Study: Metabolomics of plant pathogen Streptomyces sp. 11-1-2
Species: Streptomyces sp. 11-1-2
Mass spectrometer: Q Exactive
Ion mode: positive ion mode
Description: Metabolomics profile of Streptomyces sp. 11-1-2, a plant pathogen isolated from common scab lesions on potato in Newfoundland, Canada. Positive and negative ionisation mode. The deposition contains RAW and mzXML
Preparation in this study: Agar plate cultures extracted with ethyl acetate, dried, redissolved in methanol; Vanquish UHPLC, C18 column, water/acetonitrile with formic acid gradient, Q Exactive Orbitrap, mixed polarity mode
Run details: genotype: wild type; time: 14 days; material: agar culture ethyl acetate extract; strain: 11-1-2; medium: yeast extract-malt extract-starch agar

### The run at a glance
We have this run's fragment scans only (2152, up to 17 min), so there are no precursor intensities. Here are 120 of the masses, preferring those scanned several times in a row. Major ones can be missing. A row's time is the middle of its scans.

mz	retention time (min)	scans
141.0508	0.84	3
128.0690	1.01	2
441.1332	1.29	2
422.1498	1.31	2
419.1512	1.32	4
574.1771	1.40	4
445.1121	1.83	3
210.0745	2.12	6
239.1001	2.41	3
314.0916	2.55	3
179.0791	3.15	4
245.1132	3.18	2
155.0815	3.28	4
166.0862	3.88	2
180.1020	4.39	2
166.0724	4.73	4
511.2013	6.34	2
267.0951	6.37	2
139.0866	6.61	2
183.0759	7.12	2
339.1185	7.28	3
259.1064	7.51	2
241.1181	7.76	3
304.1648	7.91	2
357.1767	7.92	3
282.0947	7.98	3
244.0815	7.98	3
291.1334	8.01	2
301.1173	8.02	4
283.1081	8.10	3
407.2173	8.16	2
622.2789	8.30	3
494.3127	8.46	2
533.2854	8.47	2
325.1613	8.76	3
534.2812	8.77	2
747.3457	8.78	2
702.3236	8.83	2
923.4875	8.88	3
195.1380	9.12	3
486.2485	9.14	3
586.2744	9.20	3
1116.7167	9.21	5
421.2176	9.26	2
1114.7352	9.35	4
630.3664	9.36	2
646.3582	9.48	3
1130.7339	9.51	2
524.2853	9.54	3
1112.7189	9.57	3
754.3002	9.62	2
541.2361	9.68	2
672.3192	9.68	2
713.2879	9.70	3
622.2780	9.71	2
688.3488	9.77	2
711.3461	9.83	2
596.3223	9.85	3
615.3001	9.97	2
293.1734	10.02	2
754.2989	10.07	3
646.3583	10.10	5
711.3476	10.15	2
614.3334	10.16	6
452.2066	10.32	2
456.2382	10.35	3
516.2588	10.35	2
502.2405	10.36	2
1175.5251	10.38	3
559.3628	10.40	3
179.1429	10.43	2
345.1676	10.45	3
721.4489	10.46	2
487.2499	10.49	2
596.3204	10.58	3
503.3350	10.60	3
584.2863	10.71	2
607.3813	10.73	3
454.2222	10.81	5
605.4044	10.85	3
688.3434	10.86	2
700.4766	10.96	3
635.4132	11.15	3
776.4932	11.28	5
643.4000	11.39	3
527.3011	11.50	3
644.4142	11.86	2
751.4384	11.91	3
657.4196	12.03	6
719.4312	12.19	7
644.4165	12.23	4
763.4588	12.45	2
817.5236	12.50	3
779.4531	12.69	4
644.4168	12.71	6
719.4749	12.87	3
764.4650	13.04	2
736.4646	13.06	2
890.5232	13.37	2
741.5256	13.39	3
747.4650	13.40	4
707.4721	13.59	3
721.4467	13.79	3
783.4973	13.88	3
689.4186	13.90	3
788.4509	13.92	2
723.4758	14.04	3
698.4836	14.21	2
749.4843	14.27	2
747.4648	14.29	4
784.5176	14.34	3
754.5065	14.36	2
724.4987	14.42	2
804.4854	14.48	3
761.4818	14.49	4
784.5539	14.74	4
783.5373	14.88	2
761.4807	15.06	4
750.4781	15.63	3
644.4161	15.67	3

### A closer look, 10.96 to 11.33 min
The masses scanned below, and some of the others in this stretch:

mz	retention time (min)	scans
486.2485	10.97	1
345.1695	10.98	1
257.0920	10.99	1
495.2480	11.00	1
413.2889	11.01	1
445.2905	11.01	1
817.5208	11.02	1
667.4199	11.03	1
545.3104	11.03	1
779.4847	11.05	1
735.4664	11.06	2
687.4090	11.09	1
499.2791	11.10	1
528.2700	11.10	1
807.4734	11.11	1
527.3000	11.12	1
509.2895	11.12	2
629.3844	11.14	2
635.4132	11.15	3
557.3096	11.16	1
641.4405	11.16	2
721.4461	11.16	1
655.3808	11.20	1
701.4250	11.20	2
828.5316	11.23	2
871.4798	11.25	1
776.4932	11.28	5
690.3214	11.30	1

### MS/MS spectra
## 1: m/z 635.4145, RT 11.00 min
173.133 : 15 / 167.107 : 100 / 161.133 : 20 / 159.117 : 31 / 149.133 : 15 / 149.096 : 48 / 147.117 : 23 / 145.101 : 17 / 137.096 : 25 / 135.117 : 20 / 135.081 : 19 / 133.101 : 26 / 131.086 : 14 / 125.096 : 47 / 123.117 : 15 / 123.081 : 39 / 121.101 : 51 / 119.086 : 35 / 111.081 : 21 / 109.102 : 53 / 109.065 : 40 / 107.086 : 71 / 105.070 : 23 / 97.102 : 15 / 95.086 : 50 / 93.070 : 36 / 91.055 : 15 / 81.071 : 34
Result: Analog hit: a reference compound | C=C(C)C(O)CCC(C)(O)C1(O)CCC2(C)C1C(OC(C)=O)CC1C3(C)CCC(OC(=O)CC(=O)O)C(C)(C)C3CCC12C | [M+H]+ | delta +14.0157 | +CH2. (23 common, 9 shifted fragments) Formula C36H58O9, [M+H]+. The link is tentative.
Fragment ions:
  81.071 = C6H9+
  91.055 = C7H7+
  93.070 = C7H9+
  95.086 = C7H11+
  97.102 = C7H13+
  105.070 = C8H9+
  107.086 = C8H11+
  109.065 = C7H9O+
  109.102 = C8H13+
  119.086 = C9H11+
  121.101 = C9H13+
  123.081 = C8H11O+
  123.117 = C9H15+
  125.096 = C8H13O+
  131.086 = C10H11+
  133.101 = C10H13+
  135.081 = C9H11O+
  135.117 = C10H15+
  145.101 = C11H13+
  147.117 = C11H15+
  149.096 = C10H13O+
  149.133 = C11H17+
  159.117 = C12H15+
  161.133 = C12H17+
  173.133 = C13H17+

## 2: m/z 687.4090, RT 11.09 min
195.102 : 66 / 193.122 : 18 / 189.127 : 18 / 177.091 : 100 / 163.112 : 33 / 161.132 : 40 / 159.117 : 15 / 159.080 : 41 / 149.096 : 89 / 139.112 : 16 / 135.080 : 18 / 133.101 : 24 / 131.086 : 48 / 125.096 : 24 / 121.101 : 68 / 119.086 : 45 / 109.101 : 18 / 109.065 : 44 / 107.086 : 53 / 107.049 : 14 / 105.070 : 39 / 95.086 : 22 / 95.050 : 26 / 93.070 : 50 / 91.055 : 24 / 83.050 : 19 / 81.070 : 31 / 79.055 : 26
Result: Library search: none. Tentative formulas, best first: C39H59O10+ 0.19; C32H64O13P+ 0.11. Fragments with one fitting formula: 163.112 C11H15O+, 161.132 C12H17+, 159.117 C12H15+, 159.080 C11H11O+, 149.096 C10H13O+, 139.112 C9H15O+, 135.080 C9H11O+, 133.101 C10H13+, 131.086 C10H11+, 125.096 C8H13O+, 121.101 C9H13+, 119.086 C9H11+, 109.101 C8H13+, 109.065 C7H9O+, 107.086 C8H11+, 107.049 C7H7O+, 105.070 C8H9+, 95.086 C7H11+, 95.050 C6H7O+, 93.070 C7H9+, 91.055 C7H7+, 83.050 C5H7O+, 81.070 C6H9+, 79.055 C6H7+.

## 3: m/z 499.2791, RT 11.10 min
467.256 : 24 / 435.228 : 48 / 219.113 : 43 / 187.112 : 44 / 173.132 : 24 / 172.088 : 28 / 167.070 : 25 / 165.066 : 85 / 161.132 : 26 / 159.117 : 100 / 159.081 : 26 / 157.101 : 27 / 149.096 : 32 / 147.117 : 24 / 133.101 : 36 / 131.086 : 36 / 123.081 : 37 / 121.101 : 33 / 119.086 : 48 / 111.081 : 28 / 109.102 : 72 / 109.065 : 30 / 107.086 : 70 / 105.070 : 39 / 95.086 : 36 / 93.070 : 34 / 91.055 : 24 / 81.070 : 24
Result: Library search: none. No formula scored well. Fragments with one fitting formula: 173.132 C13H17+, 161.132 C12H17+, 159.117 C12H15+, 157.101 C12H13+, 149.096 C10H13O+, 147.117 C11H15+, 133.101 C10H13+, 131.086 C10H11+, 123.081 C8H11O+, 121.101 C9H13+, 119.086 C9H11+, 111.081 C7H11O+, 109.102 C8H13+, 109.065 C7H9O+, 107.086 C8H11+, 105.070 C8H9+, 95.086 C7H11+, 93.070 C7H9+, 91.055 C7H7+, 81.070 C6H9+.

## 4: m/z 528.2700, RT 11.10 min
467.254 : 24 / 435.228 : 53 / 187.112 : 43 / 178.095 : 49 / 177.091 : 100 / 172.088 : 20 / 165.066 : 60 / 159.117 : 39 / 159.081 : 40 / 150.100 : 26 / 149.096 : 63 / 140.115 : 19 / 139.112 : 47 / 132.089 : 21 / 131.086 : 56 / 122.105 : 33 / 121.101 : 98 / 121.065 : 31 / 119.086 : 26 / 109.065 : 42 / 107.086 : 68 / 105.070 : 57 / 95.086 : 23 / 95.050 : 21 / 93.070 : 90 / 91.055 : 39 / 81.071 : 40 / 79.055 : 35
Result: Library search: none. Tentative formulas, best first: C28H38N3O7+ 0.26. Fragments with one fitting formula: 159.117 C12H15+, 149.096 C10H13O+, 139.112 C9H15O+, 131.086 C10H11+, 121.101 C9H13+, 121.065 C8H9O+, 119.086 C9H11+, 109.065 C7H9O+, 107.086 C8H11+, 105.070 C8H9+, 95.086 C7H11+, 95.050 C6H7O+, 93.070 C7H9+, 91.055 C7H7+.

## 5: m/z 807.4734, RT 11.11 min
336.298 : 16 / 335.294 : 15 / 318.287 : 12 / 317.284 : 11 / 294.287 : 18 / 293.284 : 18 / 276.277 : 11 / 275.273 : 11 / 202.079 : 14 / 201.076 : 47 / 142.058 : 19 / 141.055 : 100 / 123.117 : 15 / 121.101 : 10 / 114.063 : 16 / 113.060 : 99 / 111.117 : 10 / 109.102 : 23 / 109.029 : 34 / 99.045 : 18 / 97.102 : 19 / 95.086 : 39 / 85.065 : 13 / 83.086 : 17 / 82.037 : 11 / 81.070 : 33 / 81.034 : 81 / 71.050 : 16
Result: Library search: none. No formula scored well. Fragments with one fitting formula: 141.055 C7H9O3+, 123.117 C9H15+, 121.101 C9H13+, 113.060 C6H9O2+, 111.117 C8H15+, 109.102 C8H13+, 109.029 C6H5O2+, 99.045 C5H7O2+, 97.102 C7H13+, 95.086 C7H11+, 85.065 C5H9O+, 83.086 C6H11+, 81.070 C6H9+, 81.034 C5H5O+.

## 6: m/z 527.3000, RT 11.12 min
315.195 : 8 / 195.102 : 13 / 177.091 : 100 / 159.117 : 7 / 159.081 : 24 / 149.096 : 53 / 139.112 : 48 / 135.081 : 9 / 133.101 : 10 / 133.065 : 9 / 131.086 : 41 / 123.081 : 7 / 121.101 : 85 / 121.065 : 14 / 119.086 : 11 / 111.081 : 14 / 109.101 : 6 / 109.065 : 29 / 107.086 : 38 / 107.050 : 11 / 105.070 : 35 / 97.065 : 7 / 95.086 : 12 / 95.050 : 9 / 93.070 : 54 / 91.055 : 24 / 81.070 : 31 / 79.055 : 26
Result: Ion formula probably C31H43O7+. Confidence 0.79.
Fragment ions:
  79.055 = C6H7+
  81.070 = C6H9+
  91.055 = C7H7+
  93.070 = C7H9+
  95.050 = C6H7O+
  95.086 = C7H11+
  97.065 = C6H9O+
  105.070 = C8H9+
  107.050 = C7H7O+
  107.086 = C8H11+
  109.065 = C7H9O+
  109.101 = C8H13+
  111.081 = C7H11O+
  119.086 = C9H11+
  121.065 = C8H9O+
  121.101 = C9H13+
  123.081 = C8H11O+
  131.086 = C10H11+
  133.065 = C9H9O+
  133.101 = C10H13+
  135.081 = C9H11O+
  139.112 = C9H15O+
  149.096 = C10H13O+
  159.081 = C11H11O+
  159.117 = C12H15+
  177.091 = C11H13O2+
  195.102 = C11H15O3+
  315.195 = C20H27O3+

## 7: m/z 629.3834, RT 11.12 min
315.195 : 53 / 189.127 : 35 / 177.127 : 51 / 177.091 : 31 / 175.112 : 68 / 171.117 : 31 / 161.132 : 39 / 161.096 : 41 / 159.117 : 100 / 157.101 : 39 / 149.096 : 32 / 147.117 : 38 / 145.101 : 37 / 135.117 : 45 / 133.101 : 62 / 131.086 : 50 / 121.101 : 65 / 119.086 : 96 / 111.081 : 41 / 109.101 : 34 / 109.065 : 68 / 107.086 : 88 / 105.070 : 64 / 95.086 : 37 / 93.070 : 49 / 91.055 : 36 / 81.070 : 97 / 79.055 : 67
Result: Ion formula probably C40H53O6+. This spectrum alone may not be enough to confirm it. Confidence 0.58.
Fragment ions:
  79.055 = C6H7+
  81.070 = C6H9+
  91.055 = C7H7+
  93.070 = C7H9+
  95.086 = C7H11+
  105.070 = C8H9+
  107.086 = C8H11+
  109.065 = C7H9O+
  109.101 = C8H13+
  111.081 = C7H11O+
  119.086 = C9H11+
  121.101 = C9H13+
  131.086 = C10H11+
  133.101 = C10H13+
  135.117 = C10H15+
  145.101 = C11H13+
  147.117 = C11H15+
  149.096 = C10H13O+
  157.101 = C12H13+
  159.117 = C12H15+
  161.096 = C11H13O+
  161.132 = C12H17+
  171.117 = C13H15+
  175.112 = C12H15O+
  177.091 = C11H13O2+
  177.127 = C12H17O+
  189.127 = C13H17O+
  315.195 = C20H27O3+

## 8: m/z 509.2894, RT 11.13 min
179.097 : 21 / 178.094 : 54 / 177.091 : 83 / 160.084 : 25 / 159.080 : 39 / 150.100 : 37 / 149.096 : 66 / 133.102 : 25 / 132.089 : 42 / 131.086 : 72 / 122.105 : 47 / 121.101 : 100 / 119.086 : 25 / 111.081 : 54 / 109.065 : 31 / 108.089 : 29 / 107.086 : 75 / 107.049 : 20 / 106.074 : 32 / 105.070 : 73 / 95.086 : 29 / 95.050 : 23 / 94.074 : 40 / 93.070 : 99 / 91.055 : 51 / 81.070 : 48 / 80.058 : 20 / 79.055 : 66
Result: Ion formula probably C31H41O6+. Another ion of the same compound would help confirm this. Confidence 0.76.
Fragment ions:
  79.055 = C6H7+
  81.070 = C6H9+
  91.055 = C7H7+
  93.070 = C7H9+
  95.050 = C6H7O+
  95.086 = C7H11+
  105.070 = C8H9+
  107.049 = C7H7O+
  107.086 = C8H11+
  109.065 = C7H9O+
  111.081 = C7H11O+
  119.086 = C9H11+
  121.101 = C9H13+
  131.086 = C10H11+
  133.102 = C10H13+
  149.096 = C10H13O+
  159.080 = C11H11O+
  177.091 = C11H13O2+

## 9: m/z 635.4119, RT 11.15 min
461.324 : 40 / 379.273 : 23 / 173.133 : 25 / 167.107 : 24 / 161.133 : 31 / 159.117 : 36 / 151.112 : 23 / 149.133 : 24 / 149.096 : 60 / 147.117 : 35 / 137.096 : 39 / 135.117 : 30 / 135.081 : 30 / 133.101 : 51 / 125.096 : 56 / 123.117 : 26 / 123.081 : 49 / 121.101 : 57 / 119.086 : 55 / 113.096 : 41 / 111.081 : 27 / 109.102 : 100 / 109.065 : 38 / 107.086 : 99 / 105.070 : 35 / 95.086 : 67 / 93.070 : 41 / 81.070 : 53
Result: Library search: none. Tentative formulas, best first: C31H59N2O11+ 0.18. Fragments with one fitting formula: 173.133 C13H17+, 161.133 C12H17+, 159.117 C12H15+, 151.112 C10H15O+, 149.133 C11H17+, 149.096 C10H13O+, 147.117 C11H15+, 137.096 C9H13O+, 135.117 C10H15+, 135.081 C9H11O+, 133.101 C10H13+, 125.096 C8H13O+, 123.117 C9H15+, 123.081 C8H11O+, 121.101 C9H13+, 119.086 C9H11+, 113.096 C7H13O+, 111.081 C7H11O+, 109.102 C8H13+, 109.065 C7H9O+, 107.086 C8H11+, 105.070 C8H9+, 95.086 C7H11+, 93.070 C7H9+, 81.070 C6H9+.

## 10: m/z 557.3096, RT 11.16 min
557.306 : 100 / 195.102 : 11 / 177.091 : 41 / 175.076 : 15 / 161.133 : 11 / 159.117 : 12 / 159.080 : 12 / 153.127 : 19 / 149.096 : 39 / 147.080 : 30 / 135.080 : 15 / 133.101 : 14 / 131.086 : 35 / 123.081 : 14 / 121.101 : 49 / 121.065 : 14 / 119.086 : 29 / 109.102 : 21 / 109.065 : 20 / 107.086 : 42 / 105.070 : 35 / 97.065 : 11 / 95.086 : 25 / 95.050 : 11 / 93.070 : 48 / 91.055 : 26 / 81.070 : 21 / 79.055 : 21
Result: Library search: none. Tentative formulas, best first: C32H45O8+ 0.28. Fragments with one fitting formula: 161.133 C12H17+, 159.117 C12H15+, 159.080 C11H11O+, 153.127 C10H17O+, 149.096 C10H13O+, 147.080 C10H11O+, 135.080 C9H11O+, 133.101 C10H13+, 131.086 C10H11+, 123.081 C8H11O+, 121.101 C9H13+, 121.065 C8H9O+, 119.086 C9H11+, 109.102 C8H13+, 109.065 C7H9O+, 107.086 C8H11+, 105.070 C8H9+, 97.065 C6H9O+, 95.086 C7H11+, 95.050 C6H7O+, 93.070 C7H9+, 91.055 C7H7+, 81.070 C6H9+, 79.055 C6H7+.

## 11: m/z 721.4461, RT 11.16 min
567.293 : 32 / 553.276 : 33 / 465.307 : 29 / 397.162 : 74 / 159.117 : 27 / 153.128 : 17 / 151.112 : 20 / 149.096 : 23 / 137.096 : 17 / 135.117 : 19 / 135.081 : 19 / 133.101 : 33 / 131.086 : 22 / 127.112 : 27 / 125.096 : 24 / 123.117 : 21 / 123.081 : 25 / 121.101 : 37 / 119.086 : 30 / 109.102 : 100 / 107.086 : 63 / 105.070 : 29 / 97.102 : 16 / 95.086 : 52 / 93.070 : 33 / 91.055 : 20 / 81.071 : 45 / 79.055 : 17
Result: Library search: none. No formula scored well. Fragments with one fitting formula: 159.117 C12H15+, 153.128 C10H17O+, 151.112 C10H15O+, 149.096 C10H13O+, 137.096 C9H13O+, 135.117 C10H15+, 135.081 C9H11O+, 133.101 C10H13+, 131.086 C10H11+, 127.112 C8H15O+, 125.096 C8H13O+, 123.117 C9H15+, 123.081 C8H11O+, 121.101 C9H13+, 119.086 C9H11+, 109.102 C8H13+, 107.086 C8H11+, 105.070 C8H9+, 97.102 C7H13+, 95.086 C7H11+, 93.070 C7H9+, 91.055 C7H7+, 79.055 C6H7+.

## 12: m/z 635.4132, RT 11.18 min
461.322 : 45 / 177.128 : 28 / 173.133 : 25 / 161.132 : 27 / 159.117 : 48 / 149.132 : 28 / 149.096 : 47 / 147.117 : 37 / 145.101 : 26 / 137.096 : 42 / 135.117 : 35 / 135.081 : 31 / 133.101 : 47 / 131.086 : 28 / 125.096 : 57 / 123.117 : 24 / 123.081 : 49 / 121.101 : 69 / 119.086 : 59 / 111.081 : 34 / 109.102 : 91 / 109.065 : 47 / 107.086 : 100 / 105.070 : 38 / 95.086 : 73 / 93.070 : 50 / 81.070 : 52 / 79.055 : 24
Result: Level 3: related to the [M+H]+ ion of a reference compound, C=C(C)C(O)CCC(C)(O)C1(O)CCC2(C)C1C(OC(C)=O)CC1C3(C)CCC(OC(=O)CC(=O)O)C(C)(C)C3CCC12C, with +CH2 (+14.0157 Da). 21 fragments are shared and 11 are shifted. That gives C36H58O9 ([M+H]+). Treat the relationship as a lead only.
Fragment ions:
  79.055 = C6H7+
  81.070 = C6H9+
  93.070 = C7H9+
  95.086 = C7H11+
  105.070 = C8H9+
  107.086 = C8H11+
  109.065 = C7H9O+
  109.102 = C8H13+
  119.086 = C9H11+
  121.101 = C9H13+
  123.081 = C8H11O+
  123.117 = C9H15+
  125.096 = C8H13O+
  131.086 = C10H11+
  133.101 = C10H13+
  135.081 = C9H11O+
  135.117 = C10H15+
  145.101 = C11H13+
  147.117 = C11H15+
  149.096 = C10H13O+
  149.132 = C11H17+
  159.117 = C12H15+
  161.132 = C12H17+
  173.133 = C13H17+

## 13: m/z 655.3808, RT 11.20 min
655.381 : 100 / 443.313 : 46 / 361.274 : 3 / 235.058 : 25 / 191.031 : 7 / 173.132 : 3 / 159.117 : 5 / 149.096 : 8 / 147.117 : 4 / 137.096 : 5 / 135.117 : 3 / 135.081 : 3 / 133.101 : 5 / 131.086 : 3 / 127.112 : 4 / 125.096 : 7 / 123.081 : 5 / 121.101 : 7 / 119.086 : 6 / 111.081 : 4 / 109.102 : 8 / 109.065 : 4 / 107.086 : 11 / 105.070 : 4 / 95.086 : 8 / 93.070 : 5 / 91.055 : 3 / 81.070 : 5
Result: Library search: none. Tentative formulas, best first: C36H56NaO9+ 0.17. Fragments with one fitting formula: 173.132 C13H17+, 159.117 C12H15+, 149.096 C10H13O+, 147.117 C11H15+, 137.096 C9H13O+, 135.117 C10H15+, 135.081 C9H11O+, 133.101 C10H13+, 131.086 C10H11+, 127.112 C8H15O+, 125.096 C8H13O+, 123.081 C8H11O+, 121.101 C9H13+, 119.086 C9H11+, 111.081 C7H11O+, 109.102 C8H13+, 109.065 C7H9O+, 107.086 C8H11+, 105.070 C8H9+, 95.086 C7H11+, 93.070 C7H9+, 91.055 C7H7+, 81.070 C6H9+.

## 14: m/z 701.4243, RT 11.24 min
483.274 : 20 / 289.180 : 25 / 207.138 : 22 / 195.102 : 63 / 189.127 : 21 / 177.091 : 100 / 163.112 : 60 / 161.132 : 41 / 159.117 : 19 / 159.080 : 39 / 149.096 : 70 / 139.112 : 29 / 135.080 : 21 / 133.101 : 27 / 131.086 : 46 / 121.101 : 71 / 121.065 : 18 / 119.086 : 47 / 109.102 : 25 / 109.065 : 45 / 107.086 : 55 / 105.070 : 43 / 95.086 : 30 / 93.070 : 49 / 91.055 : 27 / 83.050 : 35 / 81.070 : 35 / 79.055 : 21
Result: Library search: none. No formula scored well. Fragments with one fitting formula: 163.112 C11H15O+, 161.132 C12H17+, 159.117 C12H15+, 149.096 C10H13O+, 139.112 C9H15O+, 135.080 C9H11O+, 133.101 C10H13+, 131.086 C10H11+, 121.101 C9H13+, 121.065 C8H9O+, 119.086 C9H11+, 109.102 C8H13+, 109.065 C7H9O+, 107.086 C8H11+, 105.070 C8H9+, 95.086 C7H11+, 93.070 C7H9+, 91.055 C7H7+, 83.050 C5H7O+, 81.070 C6H9+, 79.055 C6H7+.

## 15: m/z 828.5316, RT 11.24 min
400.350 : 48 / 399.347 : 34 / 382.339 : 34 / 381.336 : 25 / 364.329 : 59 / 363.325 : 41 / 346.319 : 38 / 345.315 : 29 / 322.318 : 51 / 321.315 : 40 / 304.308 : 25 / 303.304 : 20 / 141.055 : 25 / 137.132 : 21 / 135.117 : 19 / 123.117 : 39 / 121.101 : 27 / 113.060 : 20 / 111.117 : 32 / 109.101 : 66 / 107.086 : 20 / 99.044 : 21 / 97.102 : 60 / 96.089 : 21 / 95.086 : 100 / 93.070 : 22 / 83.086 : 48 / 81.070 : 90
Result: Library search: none. No formula scored well. Fragments with one fitting formula: 141.055 C7H9O3+, 137.132 C10H17+, 135.117 C10H15+, 123.117 C9H15+, 121.101 C9H13+, 113.060 C6H9O2+, 111.117 C8H15+, 109.101 C8H13+, 107.086 C8H11+, 99.044 C5H7O2+, 97.102 C7H13+, 95.086 C7H11+, 93.070 C7H9+, 83.086 C6H11+, 81.070 C6H9+.

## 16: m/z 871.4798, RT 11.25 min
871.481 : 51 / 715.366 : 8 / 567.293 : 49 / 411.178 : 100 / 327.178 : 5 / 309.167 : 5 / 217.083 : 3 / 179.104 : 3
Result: C46H72NaO14+; most likely C46H72O14 as [M+Na]+. No structure assigned. Confidence 0.97. Likely class: Macrolides and analogues.
Ranked candidates for C46H72O14 [M+Na]+:
  CC(O)C(C)C=CC(=O)C(C)C(O)C(C)C1OC(=O)C=CC=CC(C)C(C(C)C(O)C(C)C2(O)CC(OC3CC(O)C(O)C(C)O3)C(C)C(C)O2)OC(=O)C=CC=CC1C (in silico) 0.11
  other 0.89
Fragment ions:
  309.167 = C15H26NaO5+
  327.178 = C15H28NaO6+
  411.178 = C22H28NaO6+
  567.293 = C31H44NaO8+
  715.366 = C37H56NaO12+
  871.481 = C46H72NaO14+ (precursor)

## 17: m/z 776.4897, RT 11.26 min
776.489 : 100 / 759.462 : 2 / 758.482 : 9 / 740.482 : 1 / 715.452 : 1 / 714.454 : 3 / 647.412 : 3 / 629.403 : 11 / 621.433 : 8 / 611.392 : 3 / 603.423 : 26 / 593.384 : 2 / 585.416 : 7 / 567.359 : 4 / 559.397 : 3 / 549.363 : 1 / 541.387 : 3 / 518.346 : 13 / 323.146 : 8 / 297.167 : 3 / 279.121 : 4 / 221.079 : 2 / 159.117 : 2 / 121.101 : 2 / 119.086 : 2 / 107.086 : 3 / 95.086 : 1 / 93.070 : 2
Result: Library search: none. No formula scored well. Losses from the precursor: H2O to 758.482. Fragments with one fitting formula: 159.117 C12H15+, 121.101 C9H13+, 119.086 C9H11+, 107.086 C8H11+, 93.070 C7H9+.

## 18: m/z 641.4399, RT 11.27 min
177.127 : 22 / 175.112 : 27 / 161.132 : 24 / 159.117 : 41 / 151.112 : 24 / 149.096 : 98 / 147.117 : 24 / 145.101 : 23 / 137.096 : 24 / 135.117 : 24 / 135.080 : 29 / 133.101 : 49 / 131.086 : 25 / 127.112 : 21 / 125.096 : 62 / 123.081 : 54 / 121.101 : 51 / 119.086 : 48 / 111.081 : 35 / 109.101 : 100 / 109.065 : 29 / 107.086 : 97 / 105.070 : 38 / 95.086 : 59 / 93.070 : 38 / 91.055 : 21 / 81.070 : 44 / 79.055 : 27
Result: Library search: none. Tentative formulas, best first: C39H61O7+ 0.21. Fragments with one fitting formula: 161.132 C12H17+, 159.117 C12H15+, 151.112 C10H15O+, 149.096 C10H13O+, 147.117 C11H15+, 145.101 C11H13+, 137.096 C9H13O+, 135.117 C10H15+, 135.080 C9H11O+, 133.101 C10H13+, 131.086 C10H11+, 127.112 C8H15O+, 125.096 C8H13O+, 123.081 C8H11O+, 121.101 C9H13+, 119.086 C9H11+, 111.081 C7H11O+, 109.101 C8H13+, 109.065 C7H9O+, 107.086 C8H11+, 105.070 C8H9+, 95.086 C7H11+, 93.070 C7H9+, 91.055 C7H7+, 81.070 C6H9+, 79.055 C6H7+.

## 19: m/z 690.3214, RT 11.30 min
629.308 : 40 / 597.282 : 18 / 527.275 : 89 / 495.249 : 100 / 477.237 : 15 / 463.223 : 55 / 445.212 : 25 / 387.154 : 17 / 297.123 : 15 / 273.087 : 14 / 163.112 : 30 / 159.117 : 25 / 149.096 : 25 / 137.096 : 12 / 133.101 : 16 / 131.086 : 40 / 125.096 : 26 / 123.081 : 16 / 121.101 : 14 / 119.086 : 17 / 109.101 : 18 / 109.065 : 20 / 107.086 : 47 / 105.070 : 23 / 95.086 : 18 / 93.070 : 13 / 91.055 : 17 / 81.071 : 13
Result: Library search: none. No formula scored well. Fragments with one fitting formula: 163.112 C11H15O+, 159.117 C12H15+, 149.096 C10H13O+, 137.096 C9H13O+, 133.101 C10H13+, 131.086 C10H11+, 125.096 C8H13O+, 123.081 C8H11O+, 121.101 C9H13+, 119.086 C9H11+, 109.101 C8H13+, 109.065 C7H9O+, 107.086 C8H11+, 105.070 C8H9+, 95.086 C7H11+, 93.070 C7H9+, 91.055 C7H7+.

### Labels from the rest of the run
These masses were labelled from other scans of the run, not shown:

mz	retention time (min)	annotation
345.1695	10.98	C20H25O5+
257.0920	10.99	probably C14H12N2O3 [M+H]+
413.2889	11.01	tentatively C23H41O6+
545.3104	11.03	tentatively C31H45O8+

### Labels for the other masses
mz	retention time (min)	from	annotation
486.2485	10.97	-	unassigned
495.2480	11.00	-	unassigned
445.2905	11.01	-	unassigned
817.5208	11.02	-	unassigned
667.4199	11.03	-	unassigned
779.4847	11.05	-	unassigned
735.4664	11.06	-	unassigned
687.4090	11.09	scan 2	unassigned
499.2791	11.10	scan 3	unassigned
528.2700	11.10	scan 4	unassigned
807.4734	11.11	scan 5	unassigned
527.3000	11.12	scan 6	tentatively C31H43O7+
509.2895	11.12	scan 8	tentatively C31H41O6+
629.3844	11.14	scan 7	tentatively C40H53O6+
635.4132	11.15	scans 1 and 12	probably C36H58O9 [M+H]+
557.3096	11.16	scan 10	unassigned
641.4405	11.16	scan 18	unassigned
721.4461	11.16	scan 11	unassigned
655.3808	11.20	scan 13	unassigned
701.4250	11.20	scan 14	unassigned
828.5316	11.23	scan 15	unassigned
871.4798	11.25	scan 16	probably C46H72O14 [M+Na]+
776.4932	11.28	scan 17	unassigned
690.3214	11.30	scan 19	unassigned